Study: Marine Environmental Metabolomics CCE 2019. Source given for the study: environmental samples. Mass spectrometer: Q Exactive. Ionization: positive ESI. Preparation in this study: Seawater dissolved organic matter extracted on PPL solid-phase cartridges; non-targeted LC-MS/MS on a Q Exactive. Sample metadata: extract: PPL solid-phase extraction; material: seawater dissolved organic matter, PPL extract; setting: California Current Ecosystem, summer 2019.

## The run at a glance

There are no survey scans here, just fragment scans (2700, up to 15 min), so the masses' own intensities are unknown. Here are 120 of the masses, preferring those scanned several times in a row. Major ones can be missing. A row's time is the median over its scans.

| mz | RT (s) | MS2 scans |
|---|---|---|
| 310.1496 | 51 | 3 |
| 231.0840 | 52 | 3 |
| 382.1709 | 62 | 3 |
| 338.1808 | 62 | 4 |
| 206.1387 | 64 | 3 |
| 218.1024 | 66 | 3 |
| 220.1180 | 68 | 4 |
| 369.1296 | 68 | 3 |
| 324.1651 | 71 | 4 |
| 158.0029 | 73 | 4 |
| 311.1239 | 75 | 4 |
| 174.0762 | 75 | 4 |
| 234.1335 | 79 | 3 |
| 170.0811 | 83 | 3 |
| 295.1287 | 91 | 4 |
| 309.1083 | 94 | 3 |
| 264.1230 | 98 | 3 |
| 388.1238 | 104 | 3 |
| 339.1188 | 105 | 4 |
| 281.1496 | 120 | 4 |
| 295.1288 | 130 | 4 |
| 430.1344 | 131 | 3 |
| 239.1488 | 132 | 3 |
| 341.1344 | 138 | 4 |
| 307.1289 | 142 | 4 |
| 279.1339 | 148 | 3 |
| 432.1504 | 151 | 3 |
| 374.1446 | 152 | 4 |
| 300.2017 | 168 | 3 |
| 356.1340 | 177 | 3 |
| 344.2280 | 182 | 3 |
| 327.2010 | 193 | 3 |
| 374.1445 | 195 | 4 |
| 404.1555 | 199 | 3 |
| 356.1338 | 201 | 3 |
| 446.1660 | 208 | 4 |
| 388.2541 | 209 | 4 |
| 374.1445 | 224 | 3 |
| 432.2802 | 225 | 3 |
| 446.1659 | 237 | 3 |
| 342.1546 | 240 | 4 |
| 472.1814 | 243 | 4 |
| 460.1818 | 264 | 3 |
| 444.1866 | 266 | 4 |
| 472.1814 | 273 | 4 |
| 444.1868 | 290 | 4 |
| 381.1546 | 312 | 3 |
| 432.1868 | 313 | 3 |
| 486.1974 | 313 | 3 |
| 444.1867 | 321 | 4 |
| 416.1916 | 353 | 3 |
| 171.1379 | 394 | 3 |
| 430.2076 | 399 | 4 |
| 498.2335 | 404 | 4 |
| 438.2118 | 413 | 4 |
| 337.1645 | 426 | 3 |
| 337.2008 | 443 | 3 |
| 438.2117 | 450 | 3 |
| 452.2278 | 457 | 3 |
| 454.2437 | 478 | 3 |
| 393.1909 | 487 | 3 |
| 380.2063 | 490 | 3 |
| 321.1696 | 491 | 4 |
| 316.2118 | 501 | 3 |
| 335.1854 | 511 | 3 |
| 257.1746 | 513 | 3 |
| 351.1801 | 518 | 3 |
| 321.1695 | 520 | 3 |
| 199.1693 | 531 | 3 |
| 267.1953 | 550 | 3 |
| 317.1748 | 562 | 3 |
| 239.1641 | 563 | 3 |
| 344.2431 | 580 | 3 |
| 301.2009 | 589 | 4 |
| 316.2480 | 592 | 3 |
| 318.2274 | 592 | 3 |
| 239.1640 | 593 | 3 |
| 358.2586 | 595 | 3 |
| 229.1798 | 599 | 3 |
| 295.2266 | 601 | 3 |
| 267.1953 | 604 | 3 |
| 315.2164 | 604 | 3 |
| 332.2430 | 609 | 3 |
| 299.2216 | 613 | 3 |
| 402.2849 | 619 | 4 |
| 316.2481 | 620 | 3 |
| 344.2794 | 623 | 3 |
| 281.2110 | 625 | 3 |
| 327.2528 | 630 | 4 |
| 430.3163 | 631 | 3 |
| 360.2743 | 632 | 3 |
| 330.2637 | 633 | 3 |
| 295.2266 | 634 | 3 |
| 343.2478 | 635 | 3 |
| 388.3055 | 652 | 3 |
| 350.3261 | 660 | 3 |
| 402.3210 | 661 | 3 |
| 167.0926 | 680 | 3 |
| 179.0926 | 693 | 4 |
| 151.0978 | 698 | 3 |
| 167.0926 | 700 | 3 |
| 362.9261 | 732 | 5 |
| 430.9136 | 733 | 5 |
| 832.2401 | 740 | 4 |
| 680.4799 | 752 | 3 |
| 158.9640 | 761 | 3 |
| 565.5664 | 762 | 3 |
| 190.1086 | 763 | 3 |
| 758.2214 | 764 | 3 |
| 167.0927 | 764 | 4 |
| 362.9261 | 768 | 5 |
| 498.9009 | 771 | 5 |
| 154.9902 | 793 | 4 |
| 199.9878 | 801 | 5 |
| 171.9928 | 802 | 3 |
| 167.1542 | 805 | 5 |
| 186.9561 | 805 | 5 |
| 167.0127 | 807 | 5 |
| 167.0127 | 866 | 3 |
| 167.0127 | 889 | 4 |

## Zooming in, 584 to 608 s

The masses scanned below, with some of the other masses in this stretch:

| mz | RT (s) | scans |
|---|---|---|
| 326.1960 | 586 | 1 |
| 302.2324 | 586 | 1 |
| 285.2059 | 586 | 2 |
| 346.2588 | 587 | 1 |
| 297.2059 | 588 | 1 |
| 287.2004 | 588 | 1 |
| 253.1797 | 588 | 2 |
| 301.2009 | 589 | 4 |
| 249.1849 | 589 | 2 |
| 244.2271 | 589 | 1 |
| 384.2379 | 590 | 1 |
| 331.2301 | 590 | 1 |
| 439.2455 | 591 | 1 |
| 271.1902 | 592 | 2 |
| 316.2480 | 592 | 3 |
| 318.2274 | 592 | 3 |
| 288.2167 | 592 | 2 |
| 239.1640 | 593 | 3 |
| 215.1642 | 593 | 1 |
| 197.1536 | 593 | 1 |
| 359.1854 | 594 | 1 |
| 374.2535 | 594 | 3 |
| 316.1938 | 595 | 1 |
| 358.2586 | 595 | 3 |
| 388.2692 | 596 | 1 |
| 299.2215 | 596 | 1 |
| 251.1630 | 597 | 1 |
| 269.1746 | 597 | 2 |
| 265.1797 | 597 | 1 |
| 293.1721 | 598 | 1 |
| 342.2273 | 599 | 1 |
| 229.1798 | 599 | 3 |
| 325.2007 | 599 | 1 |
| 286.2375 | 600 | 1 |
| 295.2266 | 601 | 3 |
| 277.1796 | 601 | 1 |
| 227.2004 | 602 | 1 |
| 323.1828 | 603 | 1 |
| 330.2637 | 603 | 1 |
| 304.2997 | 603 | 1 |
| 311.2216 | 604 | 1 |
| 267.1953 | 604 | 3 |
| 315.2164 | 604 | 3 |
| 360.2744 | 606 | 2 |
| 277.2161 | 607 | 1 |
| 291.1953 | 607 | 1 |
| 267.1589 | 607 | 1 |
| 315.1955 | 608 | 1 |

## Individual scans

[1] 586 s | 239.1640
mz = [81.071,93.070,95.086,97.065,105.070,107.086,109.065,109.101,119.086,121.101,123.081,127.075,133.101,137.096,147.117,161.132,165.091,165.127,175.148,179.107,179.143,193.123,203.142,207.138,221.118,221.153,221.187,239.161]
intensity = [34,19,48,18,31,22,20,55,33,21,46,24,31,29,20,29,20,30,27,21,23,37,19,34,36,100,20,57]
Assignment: Losses from the precursor: H2O to 221.153, CH4O to 207.138, C2H6O to 193.123, CH2O2 + H2O to 175.148. Small ions: 165.127 C11H17O+, 127.075 C7H11O2+, 123.081 C8H11O+, 119.086 C9H11+, 109.101 C8H13+, 109.065 C7H9O+, 107.086 C8H11+, 105.070 C8H9+, 97.065 C6H9O+, 95.086 C7H11+, 93.070 C7H9+, 81.071 C6H9+. Formula: undetermined. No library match.

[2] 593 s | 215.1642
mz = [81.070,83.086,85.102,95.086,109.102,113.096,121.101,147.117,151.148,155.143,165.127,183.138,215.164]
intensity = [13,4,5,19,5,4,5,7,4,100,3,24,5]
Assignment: The ion is C12H23O3+.
Assigned peaks:
m/z 215.164 C12H23O3+ precursor
m/z 183.138 C11H19O2+ (loss of CH4O)
m/z 155.143 C10H19O+ (loss of C2H4O2)
m/z 147.117 C11H15+
m/z 121.101 C9H13+
m/z 113.096 C7H13O+
m/z 109.102 C8H13+
m/z 95.086 C7H11+
m/z 85.102 C6H13+
m/z 83.086 C6H11+
m/z 81.070 C6H9+

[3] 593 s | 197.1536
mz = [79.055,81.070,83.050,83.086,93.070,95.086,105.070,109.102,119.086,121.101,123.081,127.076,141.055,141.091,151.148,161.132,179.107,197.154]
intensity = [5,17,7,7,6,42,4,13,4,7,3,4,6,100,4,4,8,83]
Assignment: The ion is C12H21O2+.
Assigned peaks:
m/z 197.154 C12H21O2+ precursor
m/z 141.091 C8H13O2+ (loss of C4H8)
m/z 127.076 C7H11O2+ (loss of C5H10)
m/z 121.101 C9H13+ (loss of C3H8O2)
m/z 109.102 C8H13+ (loss of C4H8O2)
m/z 95.086 C7H11+
m/z 93.070 C7H9+
m/z 83.086 C6H11+
m/z 83.050 C5H7O+
m/z 81.070 C6H9+
m/z 79.055 C6H7+

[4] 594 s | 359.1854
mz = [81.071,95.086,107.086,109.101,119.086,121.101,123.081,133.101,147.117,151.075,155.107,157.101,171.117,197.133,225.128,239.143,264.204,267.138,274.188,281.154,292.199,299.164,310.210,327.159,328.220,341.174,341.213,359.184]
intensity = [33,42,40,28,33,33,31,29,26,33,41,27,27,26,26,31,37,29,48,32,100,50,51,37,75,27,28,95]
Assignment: Losses from the precursor: C2H4O2 to 299.164, C6H10O5 to 197.133. Small ions: 171.117 C13H15+, 157.101 C12H13+, 155.107 C9H15O2+, 133.101 C10H13+, 123.081 C8H11O+, 121.101 C9H13+, 119.086 C9H11+, 109.101 C8H13+, 107.086 C8H11+, 95.086 C7H11+, 81.071 C6H9+. Formula: undetermined. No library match.

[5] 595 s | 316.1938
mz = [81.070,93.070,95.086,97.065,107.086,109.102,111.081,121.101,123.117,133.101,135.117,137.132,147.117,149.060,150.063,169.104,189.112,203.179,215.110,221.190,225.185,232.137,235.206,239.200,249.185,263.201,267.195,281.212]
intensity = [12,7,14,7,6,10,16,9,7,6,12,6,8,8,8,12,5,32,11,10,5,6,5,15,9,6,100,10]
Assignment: The ion is C16H30NO3S+. A better scan would help confirm this.
Assigned peaks:
m/z 249.185 C16H25O2+
m/z 239.200 C15H27O2+ (loss of CH3NOS)
m/z 235.206 C16H27O+ (loss of H3NO2S)
m/z 232.137 C11H22NO2S+ (loss of C5H8O)
m/z 225.185 C14H25O2+ (loss of C2H5NOS)
m/z 221.190 C15H25O+ (loss of CH5NO2S)
m/z 215.110 C11H19O2S+
m/z 203.179 C15H23+
m/z 169.104 C10H17S+
m/z 149.060 C9H9O2+
m/z 147.117 C11H15+
m/z 137.132 C10H17+
m/z 135.117 C10H15+
m/z 133.101 C10H13+
m/z 123.117 C9H15+
m/z 121.101 C9H13+
m/z 111.081 C7H11O+
m/z 109.102 C8H13+
m/z 107.086 C8H11+
m/z 97.065 C6H9O+
m/z 95.086 C7H11+
m/z 93.070 C7H9+
m/z 81.070 C6H9+

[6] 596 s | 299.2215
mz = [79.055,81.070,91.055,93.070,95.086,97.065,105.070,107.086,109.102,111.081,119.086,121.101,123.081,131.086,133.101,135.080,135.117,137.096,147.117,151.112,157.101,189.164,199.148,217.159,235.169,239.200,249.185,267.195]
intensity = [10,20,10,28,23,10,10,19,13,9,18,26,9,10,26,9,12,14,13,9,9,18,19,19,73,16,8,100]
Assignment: Ion C17H31O4+, likely [M+H]+ of C17H30O4; structure open.
Assigned peaks:
m/z 249.185 C16H25O2+
m/z 235.169 C15H23O2+
m/z 217.159 C15H21O+
m/z 199.148 C15H19+
m/z 189.164 C14H21+
m/z 157.101 C12H13+
m/z 151.112 C10H15O+
m/z 147.117 C11H15+
m/z 137.096 C9H13O+
m/z 135.117 C10H15+
m/z 135.080 C9H11O+
m/z 133.101 C10H13+
m/z 131.086 C10H11+
m/z 123.081 C8H11O+
m/z 121.101 C9H13+
m/z 119.086 C9H11+
m/z 111.081 C7H11O+
m/z 109.102 C8H13+
m/z 107.086 C8H11+
m/z 105.070 C8H9+
m/z 97.065 C6H9O+
m/z 95.086 C7H11+
m/z 93.070 C7H9+
m/z 91.055 C7H7+
m/z 81.070 C6H9+
m/z 79.055 C6H7+

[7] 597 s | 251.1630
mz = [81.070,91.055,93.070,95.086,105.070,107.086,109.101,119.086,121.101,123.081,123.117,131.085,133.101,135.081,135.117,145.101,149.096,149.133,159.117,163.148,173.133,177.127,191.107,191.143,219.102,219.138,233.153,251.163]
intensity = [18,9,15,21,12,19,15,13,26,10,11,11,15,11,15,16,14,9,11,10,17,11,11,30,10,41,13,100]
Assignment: Losses from the precursor: H2O to 233.153, CH4O to 219.138, C2H4O2 to 191.143. Small ions: 173.133 C13H17+, 163.148 C12H19+, 149.133 C11H17+, 149.096 C10H13O+, 135.117 C10H15+, 135.081 C9H11O+, 133.101 C10H13+, 123.117 C9H15+, 123.081 C8H11O+, 121.101 C9H13+, 119.086 C9H11+, 109.101 C8H13+, 107.086 C8H11+, 105.070 C8H9+, 95.086 C7H11+, 93.070 C7H9+, 91.055 C7H7+, 81.070 C6H9+. Commonly read as 91.055 (benzyl or tropylium), though other structures fit. Formula: undetermined. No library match.

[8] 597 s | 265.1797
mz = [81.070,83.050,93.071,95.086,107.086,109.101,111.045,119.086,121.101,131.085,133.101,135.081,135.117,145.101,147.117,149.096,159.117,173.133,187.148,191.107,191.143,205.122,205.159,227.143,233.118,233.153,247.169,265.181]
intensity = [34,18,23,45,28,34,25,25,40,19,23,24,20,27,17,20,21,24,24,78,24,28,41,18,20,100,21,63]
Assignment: The ion is C16H25O3+.
Assigned peaks:
m/z 265.181 C16H25O3+ precursor
m/z 233.153 C15H21O2+ (loss of CH4O)
m/z 205.159 C14H21O+ (loss of C2H4O2)
m/z 205.122 C13H17O2+ (loss of C3H8O)
m/z 191.107 C12H15O2+ (loss of C4H10O)
m/z 187.148 C14H19+ (loss of C2H6O3)
m/z 173.133 C13H17+ (loss of C3H8O3)
m/z 159.117 C12H15+
m/z 149.096 C10H13O+
m/z 147.117 C11H15+
m/z 145.101 C11H13+
m/z 135.117 C10H15+
m/z 135.081 C9H11O+
m/z 133.101 C10H13+
m/z 131.085 C10H11+
m/z 121.101 C9H13+
m/z 119.086 C9H11+
m/z 111.045 C6H7O2+
m/z 109.101 C8H13+
m/z 107.086 C8H11+
m/z 95.086 C7H11+
m/z 93.071 C7H9+
m/z 83.050 C5H7O+
m/z 81.070 C6H9+

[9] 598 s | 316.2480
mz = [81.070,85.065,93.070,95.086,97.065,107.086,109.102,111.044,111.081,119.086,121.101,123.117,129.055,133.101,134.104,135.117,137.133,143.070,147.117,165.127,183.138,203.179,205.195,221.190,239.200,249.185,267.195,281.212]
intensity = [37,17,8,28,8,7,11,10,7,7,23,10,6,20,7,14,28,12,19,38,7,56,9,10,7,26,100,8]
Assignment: Comes out with scan 6, and the two masses fit one molecule, C17H30O4, as [M+H]+ there and [M+NH4]+ here. That would make the ion C17H34NO4+.
Assigned peaks:
m/z 281.212 C17H29O3+ (loss of H2O + NH3)
m/z 267.195 C16H27O3+
m/z 249.185 C16H25O2+
m/z 239.200 C15H27O2+ (loss of C2H7NO2)
m/z 205.195 C15H25+
m/z 203.179 C15H23+
m/z 183.138 C11H19O2+
m/z 165.127 C11H17O+
m/z 147.117 C11H15+
m/z 143.070 C7H11O3+
m/z 137.133 C10H17+
m/z 135.117 C10H15+
m/z 133.101 C10H13+
m/z 129.055 C6H9O3+
m/z 123.117 C9H15+
m/z 121.101 C9H13+
m/z 119.086 C9H11+
m/z 111.081 C7H11O+
m/z 111.044 C6H7O2+
m/z 109.102 C8H13+
m/z 107.086 C8H11+
m/z 97.065 C6H9O+
m/z 95.086 C7H11+
m/z 93.070 C7H9+
m/z 85.065 C5H9O+
m/z 81.070 C6H9+

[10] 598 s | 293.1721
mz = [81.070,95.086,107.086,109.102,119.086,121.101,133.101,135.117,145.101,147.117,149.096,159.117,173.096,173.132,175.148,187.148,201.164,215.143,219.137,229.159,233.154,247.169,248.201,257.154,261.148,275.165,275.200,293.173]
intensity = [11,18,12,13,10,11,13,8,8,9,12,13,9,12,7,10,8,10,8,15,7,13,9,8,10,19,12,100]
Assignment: Ion formula probably C15H26NaO4+. This spectrum alone may not be enough to confirm it.
Assigned peaks:
m/z 293.173 C15H26NaO4+ precursor
m/z 233.154 C15H21O2+
m/z 201.164 C15H21+
m/z 187.148 C14H19+
m/z 175.148 C13H19+
m/z 173.132 C13H17+
m/z 173.096 C12H13O+
m/z 159.117 C12H15+
m/z 149.096 C10H13O+
m/z 147.117 C11H15+
m/z 145.101 C11H13+
m/z 135.117 C10H15+
m/z 133.101 C10H13+
m/z 121.101 C9H13+
m/z 119.086 C9H11+
m/z 109.102 C8H13+
m/z 107.086 C8H11+
m/z 95.086 C7H11+
m/z 81.070 C6H9+

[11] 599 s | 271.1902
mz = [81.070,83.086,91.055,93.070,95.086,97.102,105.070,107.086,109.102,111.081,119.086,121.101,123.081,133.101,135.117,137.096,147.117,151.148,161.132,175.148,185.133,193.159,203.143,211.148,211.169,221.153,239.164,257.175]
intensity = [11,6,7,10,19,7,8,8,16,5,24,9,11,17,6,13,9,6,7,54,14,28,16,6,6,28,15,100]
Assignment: The ion is C15H27O4+.
Assigned peaks:
m/z 221.153 C14H21O2+
m/z 211.169 C13H23O2+ (loss of C2H4O2)
m/z 203.143 C14H19O+
m/z 193.159 C13H21O+ (loss of C2H6O3)
m/z 185.133 C14H17+
m/z 175.148 C13H19+
m/z 161.132 C12H17+
m/z 151.148 C11H19+
m/z 147.117 C11H15+
m/z 137.096 C9H13O+
m/z 135.117 C10H15+
m/z 133.101 C10H13+
m/z 123.081 C8H11O+
m/z 121.101 C9H13+
m/z 119.086 C9H11+
m/z 111.081 C7H11O+
m/z 109.102 C8H13+
m/z 107.086 C8H11+
m/z 105.070 C8H9+
m/z 97.102 C7H13+
m/z 95.086 C7H11+
m/z 93.070 C7H9+
m/z 91.055 C7H7+
m/z 83.086 C6H11+
m/z 81.070 C6H9+

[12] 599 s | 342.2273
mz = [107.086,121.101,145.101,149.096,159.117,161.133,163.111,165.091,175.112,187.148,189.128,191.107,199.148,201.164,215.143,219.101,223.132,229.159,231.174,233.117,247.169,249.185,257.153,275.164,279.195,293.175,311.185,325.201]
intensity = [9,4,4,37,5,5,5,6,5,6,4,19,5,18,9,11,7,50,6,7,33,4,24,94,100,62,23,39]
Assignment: Ion C18H32NO5+, likely [M+NH4]+ of C18H28O5; structure open.

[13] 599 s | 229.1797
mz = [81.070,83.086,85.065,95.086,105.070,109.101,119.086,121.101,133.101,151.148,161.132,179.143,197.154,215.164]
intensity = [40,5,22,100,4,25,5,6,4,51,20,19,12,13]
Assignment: Ion C13H25O3+, likely [M+H]+ of C13H24O3; structure open. Likely class: Fatty Acyls.
Assigned peaks:
m/z 215.164 C12H23O3+ (loss of CH2)
m/z 197.154 C12H21O2+ (loss of CH4O)
m/z 179.143 C12H19O+
m/z 161.132 C12H17+
m/z 151.148 C11H19+ (loss of C2H6O3)
m/z 121.101 C9H13+
m/z 119.086 C9H11+
m/z 109.101 C8H13+
m/z 105.070 C8H9+
m/z 95.086 C7H11+
m/z 85.065 C5H9O+
m/z 83.086 C6H11+
m/z 81.070 C6H9+

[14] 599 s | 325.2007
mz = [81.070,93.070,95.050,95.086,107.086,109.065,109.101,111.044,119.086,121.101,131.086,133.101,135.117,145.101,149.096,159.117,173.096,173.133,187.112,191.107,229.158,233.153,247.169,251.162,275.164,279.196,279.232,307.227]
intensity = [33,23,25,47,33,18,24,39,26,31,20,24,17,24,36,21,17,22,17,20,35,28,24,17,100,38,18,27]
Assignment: Appears at about the same time as scan 12, and together they fit one molecule, C18H28O5, as [M+NH4]+ there and [M+H]+ here. That would make the ion C18H29O5+.
Assigned peaks:
m/z 279.196 C17H27O3+ (loss of CH2O2)
m/z 275.164 C17H23O3+
m/z 247.169 C16H23O2+ (loss of C2H6O3)
m/z 191.107 C12H15O2+
m/z 173.133 C13H17+
m/z 173.096 C12H13O+
m/z 159.117 C12H15+
m/z 149.096 C10H13O+
m/z 145.101 C11H13+
m/z 135.117 C10H15+
m/z 133.101 C10H13+
m/z 131.086 C10H11+
m/z 121.101 C9H13+
m/z 119.086 C9H11+
m/z 111.044 C6H7O2+
m/z 109.101 C8H13+
m/z 109.065 C7H9O+
m/z 107.086 C8H11+
m/z 95.086 C7H11+
m/z 95.050 C6H7O+
m/z 93.070 C7H9+
m/z 81.070 C6H9+

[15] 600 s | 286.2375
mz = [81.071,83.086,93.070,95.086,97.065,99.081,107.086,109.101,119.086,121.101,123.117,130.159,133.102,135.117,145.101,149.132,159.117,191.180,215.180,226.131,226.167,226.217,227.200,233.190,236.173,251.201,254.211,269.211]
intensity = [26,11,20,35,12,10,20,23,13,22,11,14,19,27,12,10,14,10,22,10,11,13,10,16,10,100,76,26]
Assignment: Ion C16H32NO3+, likely [M+NH4]+ of C16H28O3; structure open.
Assigned peaks:
m/z 251.201 C16H27O2+ (loss of H2O + NH3)
m/z 233.190 C16H25O+ (loss of 2 H2O + NH3)
m/z 226.217 C14H28NO+ (loss of C2H4O2)
m/z 215.180 C16H23+
m/z 191.180 C14H23+
m/z 149.132 C11H17+
m/z 145.101 C11H13+
m/z 135.117 C10H15+
m/z 133.102 C10H13+
m/z 123.117 C9H15+
m/z 121.101 C9H13+
m/z 119.086 C9H11+
m/z 109.101 C8H13+
m/z 107.086 C8H11+
m/z 99.081 C6H11O+
m/z 97.065 C6H9O+
m/z 95.086 C7H11+
m/z 93.070 C7H9+
m/z 83.086 C6H11+
m/z 81.071 C6H9+

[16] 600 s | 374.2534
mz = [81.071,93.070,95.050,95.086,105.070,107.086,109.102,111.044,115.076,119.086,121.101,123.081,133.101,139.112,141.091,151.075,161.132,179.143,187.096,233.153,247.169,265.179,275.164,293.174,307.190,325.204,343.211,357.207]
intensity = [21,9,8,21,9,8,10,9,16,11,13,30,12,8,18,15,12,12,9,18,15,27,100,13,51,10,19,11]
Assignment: Ion C19H36NO6+, likely [M+NH4]+ of C19H32O6; structure open.
Assigned peaks:
m/z 307.190 C18H27O4+
m/z 247.169 C16H23O2+
m/z 187.096 C9H15O4+
m/z 179.143 C12H19O+
m/z 161.132 C12H17+
m/z 151.075 C9H11O2+
m/z 141.091 C8H13O2+
m/z 139.112 C9H15O+
m/z 133.101 C10H13+
m/z 123.081 C8H11O+
m/z 121.101 C9H13+
m/z 119.086 C9H11+
m/z 115.076 C6H11O2+
m/z 111.044 C6H7O2+
m/z 109.102 C8H13+
m/z 107.086 C8H11+
m/z 105.070 C8H9+
m/z 95.086 C7H11+
m/z 95.050 C6H7O+
m/z 93.070 C7H9+
m/z 81.071 C6H9+

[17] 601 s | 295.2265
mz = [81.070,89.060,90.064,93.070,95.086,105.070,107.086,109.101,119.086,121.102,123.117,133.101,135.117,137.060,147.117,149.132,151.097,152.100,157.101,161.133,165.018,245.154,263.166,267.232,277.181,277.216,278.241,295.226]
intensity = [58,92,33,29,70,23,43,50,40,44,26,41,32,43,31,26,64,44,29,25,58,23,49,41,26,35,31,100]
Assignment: Losses from the precursor: H2O to 277.216, CO to 267.232. Small ions: 161.133 C12H17+, 135.117 C10H15+, 133.101 C10H13+, 123.117 C9H15+, 121.102 C9H13+, 119.086 C9H11+, 109.101 C8H13+, 107.086 C8H11+, 105.070 C8H9+, 95.086 C7H11+, 93.070 C7H9+, 89.060 C4H9O2+, 81.070 C6H9+. Commonly read as 89.060 (polyethylene glycol unit), though other structures fit. Formula: undetermined. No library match.

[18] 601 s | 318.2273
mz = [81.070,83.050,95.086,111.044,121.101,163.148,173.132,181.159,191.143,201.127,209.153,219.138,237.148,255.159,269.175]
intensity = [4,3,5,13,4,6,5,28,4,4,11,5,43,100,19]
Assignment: Ion C16H32NO5+, likely [M+NH4]+ of C16H28O5; structure open.

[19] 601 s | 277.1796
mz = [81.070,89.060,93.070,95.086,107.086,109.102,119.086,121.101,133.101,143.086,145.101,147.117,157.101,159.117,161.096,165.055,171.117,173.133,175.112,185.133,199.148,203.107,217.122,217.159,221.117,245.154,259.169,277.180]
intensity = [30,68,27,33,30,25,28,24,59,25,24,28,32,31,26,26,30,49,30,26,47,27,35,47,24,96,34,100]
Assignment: The ion is C17H25O3+.
Assigned peaks:
m/z 277.180 C17H25O3+ precursor
m/z 259.169 C17H23O2+ (loss of H2O)
m/z 245.154 C16H21O2+ (loss of CH4O)
m/z 217.159 C15H21O+ (loss of C2H4O2)
m/z 217.122 C14H17O2+ (loss of C3H8O)
m/z 203.107 C13H15O2+ (loss of C4H10O)
m/z 199.148 C15H19+ (loss of C2H6O3)
m/z 185.133 C14H17+ (loss of C3H8O3)
m/z 175.112 C12H15O+
m/z 173.133 C13H17+
m/z 171.117 C13H15+
m/z 165.055 C9H9O3+
m/z 161.096 C11H13O+
m/z 159.117 C12H15+
m/z 157.101 C12H13+
m/z 147.117 C11H15+
m/z 145.101 C11H13+
m/z 143.086 C11H11+
m/z 133.101 C10H13+
m/z 121.101 C9H13+
m/z 119.086 C9H11+
m/z 109.102 C8H13+
m/z 107.086 C8H11+
m/z 95.086 C7H11+
m/z 93.070 C7H9+
m/z 81.070 C6H9+

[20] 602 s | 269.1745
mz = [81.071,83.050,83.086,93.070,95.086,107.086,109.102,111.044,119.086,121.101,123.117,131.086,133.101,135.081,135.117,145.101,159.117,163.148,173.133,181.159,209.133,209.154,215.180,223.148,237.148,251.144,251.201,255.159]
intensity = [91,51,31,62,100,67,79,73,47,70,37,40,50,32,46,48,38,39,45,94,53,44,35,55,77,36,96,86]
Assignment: The ion is C15H25O4+.
Assigned peaks:
m/z 255.159 C14H23O4+ (loss of CH2)
m/z 209.154 C13H21O2+ (loss of C2H4O2)
m/z 181.159 C12H21O+ (loss of C3H4O3)
m/z 173.133 C13H17+
m/z 163.148 C12H19+
m/z 159.117 C12H15+
m/z 145.101 C11H13+
m/z 135.117 C10H15+
m/z 135.081 C9H11O+
m/z 133.101 C10H13+
m/z 131.086 C10H11+
m/z 123.117 C9H15+
m/z 121.101 C9H13+
m/z 119.086 C9H11+
m/z 111.044 C6H7O2+
m/z 109.102 C8H13+
m/z 107.086 C8H11+
m/z 95.086 C7H11+
m/z 93.070 C7H9+
m/z 83.086 C6H11+
m/z 83.050 C5H7O+
m/z 81.071 C6H9+

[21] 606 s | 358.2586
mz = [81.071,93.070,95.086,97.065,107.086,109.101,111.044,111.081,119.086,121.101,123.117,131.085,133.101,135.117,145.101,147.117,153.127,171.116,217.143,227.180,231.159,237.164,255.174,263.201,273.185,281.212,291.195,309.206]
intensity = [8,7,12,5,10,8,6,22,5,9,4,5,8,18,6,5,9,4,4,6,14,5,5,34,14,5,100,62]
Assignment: Ion C19H36NO5+, likely [M+NH4]+ of C19H32O5; structure open.

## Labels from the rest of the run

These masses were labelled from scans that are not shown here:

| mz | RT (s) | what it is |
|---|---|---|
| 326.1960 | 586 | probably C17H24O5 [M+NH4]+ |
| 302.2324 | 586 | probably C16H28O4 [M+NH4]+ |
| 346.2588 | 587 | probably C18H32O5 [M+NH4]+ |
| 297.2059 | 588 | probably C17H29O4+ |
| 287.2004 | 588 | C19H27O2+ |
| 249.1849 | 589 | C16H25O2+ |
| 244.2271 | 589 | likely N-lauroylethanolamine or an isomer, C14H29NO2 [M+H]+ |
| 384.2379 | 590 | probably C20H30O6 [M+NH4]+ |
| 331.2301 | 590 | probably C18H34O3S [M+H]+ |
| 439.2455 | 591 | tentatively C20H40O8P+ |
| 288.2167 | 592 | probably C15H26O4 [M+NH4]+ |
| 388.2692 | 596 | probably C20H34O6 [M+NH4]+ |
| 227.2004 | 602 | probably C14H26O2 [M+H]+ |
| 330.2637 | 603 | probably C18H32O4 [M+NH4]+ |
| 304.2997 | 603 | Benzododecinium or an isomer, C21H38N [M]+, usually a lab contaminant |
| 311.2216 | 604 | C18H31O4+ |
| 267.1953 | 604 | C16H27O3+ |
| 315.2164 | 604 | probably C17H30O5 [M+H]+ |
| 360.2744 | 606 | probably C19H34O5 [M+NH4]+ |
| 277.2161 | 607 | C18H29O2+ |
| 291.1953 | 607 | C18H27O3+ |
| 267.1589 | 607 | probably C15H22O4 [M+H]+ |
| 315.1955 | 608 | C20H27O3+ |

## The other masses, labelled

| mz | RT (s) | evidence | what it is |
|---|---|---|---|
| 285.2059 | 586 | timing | probably [M+H]+ of the molecule that gives 302.2324 (C16H28O4) |
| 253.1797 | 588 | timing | probably [M+H-H2O]+ of the molecule that gives 288.2167 (C15H26O4) |
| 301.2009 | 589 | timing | probably [M+H]+ of the molecule that gives 318.2274 (C16H28O5) |
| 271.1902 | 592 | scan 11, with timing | probably [M+H]+ of the molecule that gives 288.2167 (C15H26O4) |
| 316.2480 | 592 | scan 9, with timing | probably [M+NH4]+ of the molecule that gives 299.2215 (C17H30O4) |
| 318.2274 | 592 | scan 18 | probably C16H28O5 [M+NH4]+ |
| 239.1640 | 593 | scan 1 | not assigned |
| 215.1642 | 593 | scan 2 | C12H23O3+ |
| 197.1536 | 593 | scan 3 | C12H21O2+ |
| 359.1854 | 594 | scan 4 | not assigned |
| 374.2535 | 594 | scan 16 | probably C19H32O6 [M+NH4]+ |
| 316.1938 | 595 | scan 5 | probably C16H30NO3S+ |
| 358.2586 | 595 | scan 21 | probably C19H32O5 [M+NH4]+ |
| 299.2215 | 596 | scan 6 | probably C17H30O4 [M+H]+ |
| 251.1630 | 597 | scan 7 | not assigned |
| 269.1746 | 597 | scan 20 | C15H25O4+ |
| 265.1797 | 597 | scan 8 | C16H25O3+ |
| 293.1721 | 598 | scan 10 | tentatively C15H26NaO4+ |
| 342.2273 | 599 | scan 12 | probably C18H28O5 [M+NH4]+ |
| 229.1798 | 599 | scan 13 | probably C13H24O3 [M+H]+ |
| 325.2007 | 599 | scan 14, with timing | probably [M+H]+ of the molecule that gives 342.2273 (C18H28O5) |
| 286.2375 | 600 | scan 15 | probably C16H28O3 [M+NH4]+ |
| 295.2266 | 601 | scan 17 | not assigned |
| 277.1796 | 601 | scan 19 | C17H25O3+ |
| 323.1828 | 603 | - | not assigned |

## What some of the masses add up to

- At 586 s, 2 masses probably come from one molecule, C16H28O4: 302.2324 [M+NH4]+ and 285.2059 [M+H]+.
- At 592 s, 2 masses probably come from one molecule, C16H28O5: 318.2274 [M+NH4]+ and 301.2009 [M+H]+.
- At 592 s, 3 masses probably come from one molecule, C15H26O4: 288.2167 [M+NH4]+, 271.1902 [M+H]+ and 253.1797 [M+H-H2O]+.
- At 596 s, 2 masses probably come from one molecule, C17H30O4: 299.2215 [M+H]+ and 316.2480 [M+NH4]+.
- At 599 s, 2 masses probably come from one molecule, C18H28O5: 342.2273 [M+NH4]+ and 325.2007 [M+H]+.